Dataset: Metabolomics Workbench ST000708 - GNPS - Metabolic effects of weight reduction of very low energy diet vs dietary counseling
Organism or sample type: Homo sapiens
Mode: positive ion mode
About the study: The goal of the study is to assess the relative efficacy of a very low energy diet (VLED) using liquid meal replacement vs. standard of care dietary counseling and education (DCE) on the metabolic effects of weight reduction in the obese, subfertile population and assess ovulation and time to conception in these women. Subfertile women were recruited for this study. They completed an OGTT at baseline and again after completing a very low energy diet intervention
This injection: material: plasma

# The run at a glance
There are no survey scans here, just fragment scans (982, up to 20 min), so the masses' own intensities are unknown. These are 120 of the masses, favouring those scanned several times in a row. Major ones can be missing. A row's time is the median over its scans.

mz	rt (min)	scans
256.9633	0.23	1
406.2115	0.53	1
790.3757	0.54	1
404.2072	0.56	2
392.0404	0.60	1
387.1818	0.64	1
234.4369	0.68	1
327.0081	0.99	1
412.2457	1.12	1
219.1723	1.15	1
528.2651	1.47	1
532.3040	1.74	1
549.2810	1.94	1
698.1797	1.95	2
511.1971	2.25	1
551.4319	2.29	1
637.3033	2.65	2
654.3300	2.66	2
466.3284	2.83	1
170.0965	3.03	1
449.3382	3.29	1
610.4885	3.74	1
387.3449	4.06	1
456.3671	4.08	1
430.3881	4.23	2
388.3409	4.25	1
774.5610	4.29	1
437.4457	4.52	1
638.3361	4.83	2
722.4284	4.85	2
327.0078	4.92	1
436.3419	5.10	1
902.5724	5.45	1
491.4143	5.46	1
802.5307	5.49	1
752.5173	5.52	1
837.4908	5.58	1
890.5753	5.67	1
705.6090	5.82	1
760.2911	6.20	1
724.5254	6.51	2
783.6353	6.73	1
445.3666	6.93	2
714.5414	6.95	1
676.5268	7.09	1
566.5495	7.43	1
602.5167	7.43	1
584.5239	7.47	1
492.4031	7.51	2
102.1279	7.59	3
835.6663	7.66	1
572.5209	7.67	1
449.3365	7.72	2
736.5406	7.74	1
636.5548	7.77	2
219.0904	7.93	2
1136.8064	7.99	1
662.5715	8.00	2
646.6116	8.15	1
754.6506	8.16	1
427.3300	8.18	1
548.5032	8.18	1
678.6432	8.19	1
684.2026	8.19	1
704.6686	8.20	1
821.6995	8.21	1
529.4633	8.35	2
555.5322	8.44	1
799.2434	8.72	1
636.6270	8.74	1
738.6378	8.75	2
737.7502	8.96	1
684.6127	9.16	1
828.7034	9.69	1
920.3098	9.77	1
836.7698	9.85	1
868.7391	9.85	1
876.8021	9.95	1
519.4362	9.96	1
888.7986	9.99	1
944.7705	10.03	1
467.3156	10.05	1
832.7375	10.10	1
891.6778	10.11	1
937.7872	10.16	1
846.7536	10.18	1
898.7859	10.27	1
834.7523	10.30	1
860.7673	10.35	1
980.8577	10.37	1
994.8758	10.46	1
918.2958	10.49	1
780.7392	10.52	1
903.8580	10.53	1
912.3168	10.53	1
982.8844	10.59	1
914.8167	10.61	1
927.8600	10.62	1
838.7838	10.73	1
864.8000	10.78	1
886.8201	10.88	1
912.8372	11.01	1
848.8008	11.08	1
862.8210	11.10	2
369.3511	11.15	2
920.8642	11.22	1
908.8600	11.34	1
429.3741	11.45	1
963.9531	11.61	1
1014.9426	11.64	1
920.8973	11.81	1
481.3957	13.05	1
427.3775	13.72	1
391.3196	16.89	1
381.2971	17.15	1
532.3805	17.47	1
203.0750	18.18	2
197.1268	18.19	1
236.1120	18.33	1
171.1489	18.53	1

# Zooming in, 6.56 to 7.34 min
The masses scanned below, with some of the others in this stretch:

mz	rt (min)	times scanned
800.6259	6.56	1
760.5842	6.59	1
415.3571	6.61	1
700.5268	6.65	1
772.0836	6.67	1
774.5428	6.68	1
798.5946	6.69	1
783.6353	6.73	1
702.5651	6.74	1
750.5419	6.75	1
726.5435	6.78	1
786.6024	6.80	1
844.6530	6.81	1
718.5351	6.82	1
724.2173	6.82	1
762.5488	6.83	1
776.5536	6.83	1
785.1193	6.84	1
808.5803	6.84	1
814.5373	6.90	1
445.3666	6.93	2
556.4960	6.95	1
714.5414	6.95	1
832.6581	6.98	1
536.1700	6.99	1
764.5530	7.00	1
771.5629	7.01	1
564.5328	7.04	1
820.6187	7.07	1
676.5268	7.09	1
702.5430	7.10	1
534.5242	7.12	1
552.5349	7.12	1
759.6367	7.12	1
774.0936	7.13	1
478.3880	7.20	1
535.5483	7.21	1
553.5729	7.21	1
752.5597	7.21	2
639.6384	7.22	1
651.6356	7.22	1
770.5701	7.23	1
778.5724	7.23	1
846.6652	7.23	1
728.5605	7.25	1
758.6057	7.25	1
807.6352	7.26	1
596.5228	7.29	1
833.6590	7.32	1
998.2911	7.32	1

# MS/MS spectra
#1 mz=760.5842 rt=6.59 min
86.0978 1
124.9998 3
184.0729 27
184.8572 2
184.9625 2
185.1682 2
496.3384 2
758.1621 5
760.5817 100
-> Fragments are those of a phosphatidylcholine. Mass fits PC 34:1, C42H82NO8P, as [M+H]+.
Peaks:
  760.5817 = C42H83NO8P+ precursor
  496.3384 = C24H51NO7P+
  184.0729 = C5H15NO4P+
  124.9998 = C2H6O4P+

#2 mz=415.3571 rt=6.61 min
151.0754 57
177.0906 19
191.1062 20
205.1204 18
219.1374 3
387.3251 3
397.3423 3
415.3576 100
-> Ion formula C28H47O2+; adduct and structure open.
Peaks:
  415.3576 = C28H47O2+ precursor
  387.3251 = C26H43O2+ loss of C2H4
  219.1374 = C14H19O2+
  191.1062 = C12H15O2+
  177.0906 = C11H13O2+
  151.0754 = C9H11O2+
Ranked candidates for C28H46O2 [M+H]+:
  CC(C)=CCCC(C)CCCC(C)CCCC1(C)CCc2cc(O)c(C)c(C)c2O1: 10%
  CC(C)=CCCC(C)CCCC(C)CCCC1(C)CCc2c(C)c(O)cc(C)c2O1: 7%
  something else: 83%

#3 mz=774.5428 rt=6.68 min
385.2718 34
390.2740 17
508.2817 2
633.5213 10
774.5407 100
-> Likely formula C45H76NO7P ([M+H]+, ion C45H77NO7P+). Class: Glycerophospholipids.
Peaks:
  774.5407 = C45H77NO7P+ precursor
  508.2817 = C27H43NO6P+
  390.2740 = C20H41NO4P+

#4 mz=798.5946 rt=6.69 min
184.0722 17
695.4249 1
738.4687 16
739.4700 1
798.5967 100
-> Likely formula C45H84NO8P ([M+H]+, ion C45H85NO8P+). Class: Glycerophospholipids.
Peaks:
  798.5967 = C45H85NO8P+ precursor
  184.0722 = C5H15NO4P+

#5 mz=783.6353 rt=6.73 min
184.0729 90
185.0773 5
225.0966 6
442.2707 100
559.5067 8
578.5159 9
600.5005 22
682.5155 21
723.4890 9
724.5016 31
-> SM 40:3;O2, C45H87N2O6P, [M+H]+; sphingomyelin by its class-specific fragments.
Peaks:
  682.5155 = C39H73NO6P+
  442.2707 = C23H41NO5P+
  184.0729 = C5H15NO4P+

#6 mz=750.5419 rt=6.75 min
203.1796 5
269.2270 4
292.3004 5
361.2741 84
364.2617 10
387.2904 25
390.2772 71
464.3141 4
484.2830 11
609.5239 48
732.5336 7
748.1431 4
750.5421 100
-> Likely formula C43H76NO7P ([M+H]+, ion C43H77NO7P+). Class: Glycerophospholipids.
Peaks:
  750.5421 = C43H77NO7P+ precursor
  732.5336 = C43H75NO6P+ loss of H2O
  609.5239 = C41H69O3+
  484.2830 = C25H43NO6P+
  464.3141 = C23H47NO6P+
  387.2904 = C25H39O3+
  361.2741 = C23H37O3+
  292.3004 = C20H38N+
  269.2270 = C20H29+
  203.1796 = C15H23+

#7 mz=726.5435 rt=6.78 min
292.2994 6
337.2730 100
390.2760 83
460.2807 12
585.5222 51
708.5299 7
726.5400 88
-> Lipid PE O-36:4 (C41H76NO7P, [M+H]+); chains and positions are not fixed.
Peaks:
  726.5400 = C41H77NO7P+ precursor
  708.5299 = C41H75NO6P+ loss of H2O
  585.5222 = C39H69O3+
  460.2807 = C23H43NO6P+
  390.2760 = C20H41NO4P+
  337.2730 = C21H37O3+
  292.2994 = C20H38N+

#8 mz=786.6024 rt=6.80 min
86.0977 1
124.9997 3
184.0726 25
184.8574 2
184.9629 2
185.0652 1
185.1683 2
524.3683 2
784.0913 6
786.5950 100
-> Level 3: PC 36:2 | C44H84NO8P | [M+H]+. Only the total of carbons and double bonds is known.
Peaks:
  786.5950 = C44H85NO8P+ precursor
  524.3683 = C26H55NO7P+
  184.0726 = C5H15NO4P+
  124.9997 = C2H6O4P+

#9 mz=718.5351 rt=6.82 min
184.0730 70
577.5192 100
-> Ion formula C39H77NO8P+; adduct and structure open. Class: Glycerophospholipids.
Peaks:
  577.5192 = C37H69O4+
  184.0730 = C5H15NO4P+

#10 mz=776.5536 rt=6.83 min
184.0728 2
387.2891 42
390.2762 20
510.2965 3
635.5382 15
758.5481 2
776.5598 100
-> Ion formula C45H79NO7P+; adduct and structure open. Class: Glycerophospholipids.
Peaks:
  776.5598 = C45H79NO7P+ precursor
  758.5481 = C45H77NO6P+ loss of H2O
  635.5382 = C43H71O3+
  510.2965 = C27H45NO6P+
  387.2891 = C25H39O3+
  184.0728 = C5H15NO4P+

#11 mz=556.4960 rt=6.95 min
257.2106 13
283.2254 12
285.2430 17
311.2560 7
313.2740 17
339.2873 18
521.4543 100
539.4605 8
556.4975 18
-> Likely formula C33H62O5 ([M+NH4]+, ion C33H66NO5+).
Peaks:
  556.4975 = C33H66NO5+ precursor
  521.4543 = C33H61O4+ loss of H2O + NH3
  339.2873 = C21H39O3+
  313.2740 = C19H37O3+
  311.2560 = C19H35O3+
  285.2430 = C17H33O3+
  283.2254 = C17H31O3+
  257.2106 = C15H29O3+

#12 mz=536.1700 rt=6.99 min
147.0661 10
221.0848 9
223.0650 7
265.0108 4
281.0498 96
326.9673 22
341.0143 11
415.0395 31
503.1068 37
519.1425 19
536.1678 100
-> Likely siloxane background ion.

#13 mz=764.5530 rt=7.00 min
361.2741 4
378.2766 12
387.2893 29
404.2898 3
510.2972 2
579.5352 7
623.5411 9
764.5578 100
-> Likely formula C44H78NO7P ([M+H]+, ion C44H79NO7P+). Class: Glycerophospholipids.
Peaks:
  764.5578 = C44H79NO7P+ precursor
  623.5411 = C42H71O3+
  579.5352 = C37H71O4+
  510.2972 = C27H45NO6P+
  404.2898 = C21H43NO4P+
  387.2893 = C25H39O3+
  361.2741 = C23H37O3+

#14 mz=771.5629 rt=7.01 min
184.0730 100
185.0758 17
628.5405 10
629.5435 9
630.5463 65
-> Best ion formula, uncertain: C42H80N2O8P+.
Peaks:
  630.5463 = C40H72NO4+
  628.5405 = C37H75NO4P+
  184.0730 = C5H15NO4P+

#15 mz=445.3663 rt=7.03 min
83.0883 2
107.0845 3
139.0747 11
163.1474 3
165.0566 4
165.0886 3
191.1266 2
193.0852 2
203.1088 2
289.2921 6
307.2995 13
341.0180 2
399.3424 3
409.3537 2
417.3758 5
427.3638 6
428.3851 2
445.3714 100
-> Small ions: 163.1474 C12H19+, 107.0845 C8H11+.

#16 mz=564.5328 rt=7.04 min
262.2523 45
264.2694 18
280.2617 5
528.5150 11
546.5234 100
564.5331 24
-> Tentatively the lipid Cer 36:2;O2 (C36H69NO3, [M+H]+).
Peaks:
  564.5331 = C36H70NO3+ precursor
  546.5234 = C36H68NO2+ loss of H2O
  528.5150 = C36H66NO+ loss of 2 H2O
  280.2617 = C18H34NO+
  264.2694 = C18H34N+
  262.2523 = C18H32N+

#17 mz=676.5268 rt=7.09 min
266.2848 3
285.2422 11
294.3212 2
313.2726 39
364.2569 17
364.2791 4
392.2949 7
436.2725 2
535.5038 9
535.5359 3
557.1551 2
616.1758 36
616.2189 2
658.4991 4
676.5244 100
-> Ion formula C37H75NO7P+; adduct and structure open. A better scan would help confirm this.

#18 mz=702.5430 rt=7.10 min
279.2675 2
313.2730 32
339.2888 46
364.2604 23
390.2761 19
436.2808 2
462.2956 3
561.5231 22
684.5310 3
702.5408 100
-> Likely formula C39H76NO7P ([M+H]+, ion C39H77NO7P+). Class: Glycerophospholipids.
Peaks:
  702.5408 = C39H77NO7P+ precursor
  684.5310 = C39H75NO6P+ loss of H2O
  561.5231 = C37H69O3+
  462.2956 = C23H45NO6P+
  436.2808 = C21H43NO6P+
  390.2761 = C20H41NO4P+
  364.2604 = C18H39NO4P+
  339.2888 = C21H39O3+
  313.2730 = C19H37O3+
  279.2675 = C19H35O+

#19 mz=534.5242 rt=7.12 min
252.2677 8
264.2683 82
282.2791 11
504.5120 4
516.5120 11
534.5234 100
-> Ion formula C35H68NO2+; adduct and structure open. Class: Sphingolipids.
Peaks:
  534.5234 = C35H68NO2+ precursor
  516.5120 = C35H66NO+ loss of H2O
  504.5120 = C34H66NO+ loss of CH2O
  282.2791 = C18H36NO+
  264.2683 = C18H34N+
  252.2677 = C17H34N+

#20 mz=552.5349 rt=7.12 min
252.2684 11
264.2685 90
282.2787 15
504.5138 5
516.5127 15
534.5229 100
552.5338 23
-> ceramide; Cer 18:1;O2/17:0; C35H69NO3; [M+H]+.
Peaks:
  552.5338 = C35H70NO3+ precursor
  534.5229 = C35H68NO2+ loss of H2O
  516.5127 = C35H66NO+ loss of 2 H2O
  504.5138 = C34H66NO+ loss of CH4O2
  282.2787 = C18H36NO+
  264.2685 = C18H34N+
  252.2684 = C17H34N+

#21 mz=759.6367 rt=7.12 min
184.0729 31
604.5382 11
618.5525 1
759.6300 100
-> Fragments are those of a sphingomyelin. Mass fits SM 38:1;O2, C43H87N2O6P, as [M+H]+.
Peaks:
  759.6300 = C43H88N2O6P+ precursor
  184.0729 = C5H15NO4P+

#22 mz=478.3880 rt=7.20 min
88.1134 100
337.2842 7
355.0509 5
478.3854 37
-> Best ion formula, uncertain: C29H52NO4+. A better scan would help confirm this.

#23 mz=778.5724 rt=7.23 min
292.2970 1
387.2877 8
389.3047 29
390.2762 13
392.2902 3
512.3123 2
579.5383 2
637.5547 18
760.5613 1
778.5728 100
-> Likely formula C45H80NO7P ([M+H]+, ion C45H81NO7P+). Class: Glycerophospholipids.
Peaks:
  778.5728 = C45H81NO7P+ precursor
  760.5613 = C45H79NO6P+ loss of H2O
  637.5547 = C43H73O3+
  512.3123 = C27H47NO6P+
  392.2902 = C20H43NO4P+
  390.2762 = C20H41NO4P+
  389.3047 = C25H41O3+
  387.2877 = C25H39O3+

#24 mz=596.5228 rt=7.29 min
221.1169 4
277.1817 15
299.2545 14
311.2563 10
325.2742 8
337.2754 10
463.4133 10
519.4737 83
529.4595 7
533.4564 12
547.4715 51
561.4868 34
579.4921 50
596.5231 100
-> Likely formula C36H66O5 ([M+NH4]+, ion C36H70NO5+). Class: Glycerolipids.
Peaks:
  596.5231 = C36H70NO5+ precursor
  561.4868 = C36H65O4+ loss of H2O + NH3
  547.4715 = C35H63O4+
  533.4564 = C34H61O4+
  529.4595 = C35H61O3+
  519.4737 = C34H63O3+ loss of C2H7NO2
  463.4133 = C30H55O3+
  325.2742 = C20H37O3+
  311.2563 = C19H35O3+
  221.1169 = C13H17O3+

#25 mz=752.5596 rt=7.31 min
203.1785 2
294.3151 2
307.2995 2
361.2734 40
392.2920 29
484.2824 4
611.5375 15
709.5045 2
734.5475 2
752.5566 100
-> Lipid PE O-38:5 (C43H78NO7P, [M+H]+); chains and positions are not fixed.
Peaks:
  752.5566 = C43H79NO7P+ precursor
  734.5475 = C43H77NO6P+ loss of H2O
  611.5375 = C41H71O3+
  484.2824 = C25H43NO6P+
  361.2734 = C23H37O3+
  307.2995 = C21H39O+
  294.3151 = C20H40N+
  203.1785 = C15H23+

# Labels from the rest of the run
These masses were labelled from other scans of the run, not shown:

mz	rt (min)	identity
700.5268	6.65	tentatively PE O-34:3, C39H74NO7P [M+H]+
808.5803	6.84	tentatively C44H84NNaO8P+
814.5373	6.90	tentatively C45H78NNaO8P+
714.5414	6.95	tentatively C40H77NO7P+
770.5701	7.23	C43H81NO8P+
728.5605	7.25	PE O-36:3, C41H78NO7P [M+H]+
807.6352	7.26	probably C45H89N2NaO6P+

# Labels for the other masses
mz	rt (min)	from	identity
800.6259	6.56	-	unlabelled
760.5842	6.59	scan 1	PC 34:1, C42H82NO8P [M+H]+
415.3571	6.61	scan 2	C28H47O2+
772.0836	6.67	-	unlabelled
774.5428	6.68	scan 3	probably C45H76NO7P [M+H]+
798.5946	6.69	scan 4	probably C45H84NO8P [M+H]+
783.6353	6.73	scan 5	SM 40:3;O2, C45H87N2O6P [M+H]+
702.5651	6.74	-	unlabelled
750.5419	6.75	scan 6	probably C43H76NO7P [M+H]+
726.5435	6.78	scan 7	PE O-36:4, C41H76NO7P [M+H]+
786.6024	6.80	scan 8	PC 36:2, C44H84NO8P [M+H]+
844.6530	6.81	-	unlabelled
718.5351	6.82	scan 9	C39H77NO8P+
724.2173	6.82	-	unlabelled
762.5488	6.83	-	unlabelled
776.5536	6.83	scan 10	C45H79NO7P+
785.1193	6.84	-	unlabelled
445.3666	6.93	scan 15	unlabelled
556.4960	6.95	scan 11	probably C33H62O5 [M+NH4]+
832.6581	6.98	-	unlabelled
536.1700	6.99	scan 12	probably a siloxane background ion
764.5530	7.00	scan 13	probably C44H78NO7P [M+H]+
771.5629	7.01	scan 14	tentatively C42H80N2O8P+
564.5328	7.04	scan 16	tentatively Cer 36:2;O2, C36H69NO3 [M+H]+
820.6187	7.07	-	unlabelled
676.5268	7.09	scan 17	probably C37H75NO7P+
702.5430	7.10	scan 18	probably C39H76NO7P [M+H]+
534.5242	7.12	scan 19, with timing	probably [M+H-H2O]+ of the molecule that gives 552.5349 (Cer 18:1;O2/17:0)
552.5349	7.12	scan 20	Cer 18:1;O2/17:0, C35H69NO3 [M+H]+
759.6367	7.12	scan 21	SM 38:1;O2, C43H87N2O6P [M+H]+
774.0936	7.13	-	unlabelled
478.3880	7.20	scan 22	tentatively C29H52NO4+
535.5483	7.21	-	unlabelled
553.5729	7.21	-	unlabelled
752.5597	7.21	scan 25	PE O-38:5, C43H78NO7P [M+H]+
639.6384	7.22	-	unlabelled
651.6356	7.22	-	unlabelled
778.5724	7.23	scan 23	probably C45H80NO7P [M+H]+
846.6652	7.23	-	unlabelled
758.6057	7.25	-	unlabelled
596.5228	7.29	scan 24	probably C36H66O5 [M+NH4]+
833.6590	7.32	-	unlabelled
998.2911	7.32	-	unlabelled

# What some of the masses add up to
- At 7.12 min, 2 masses probably come from one molecule, Cer 18:1;O2/17:0 (C35H69NO3): 552.5349 [M+H]+ and 534.5242 [M+H-H2O]+.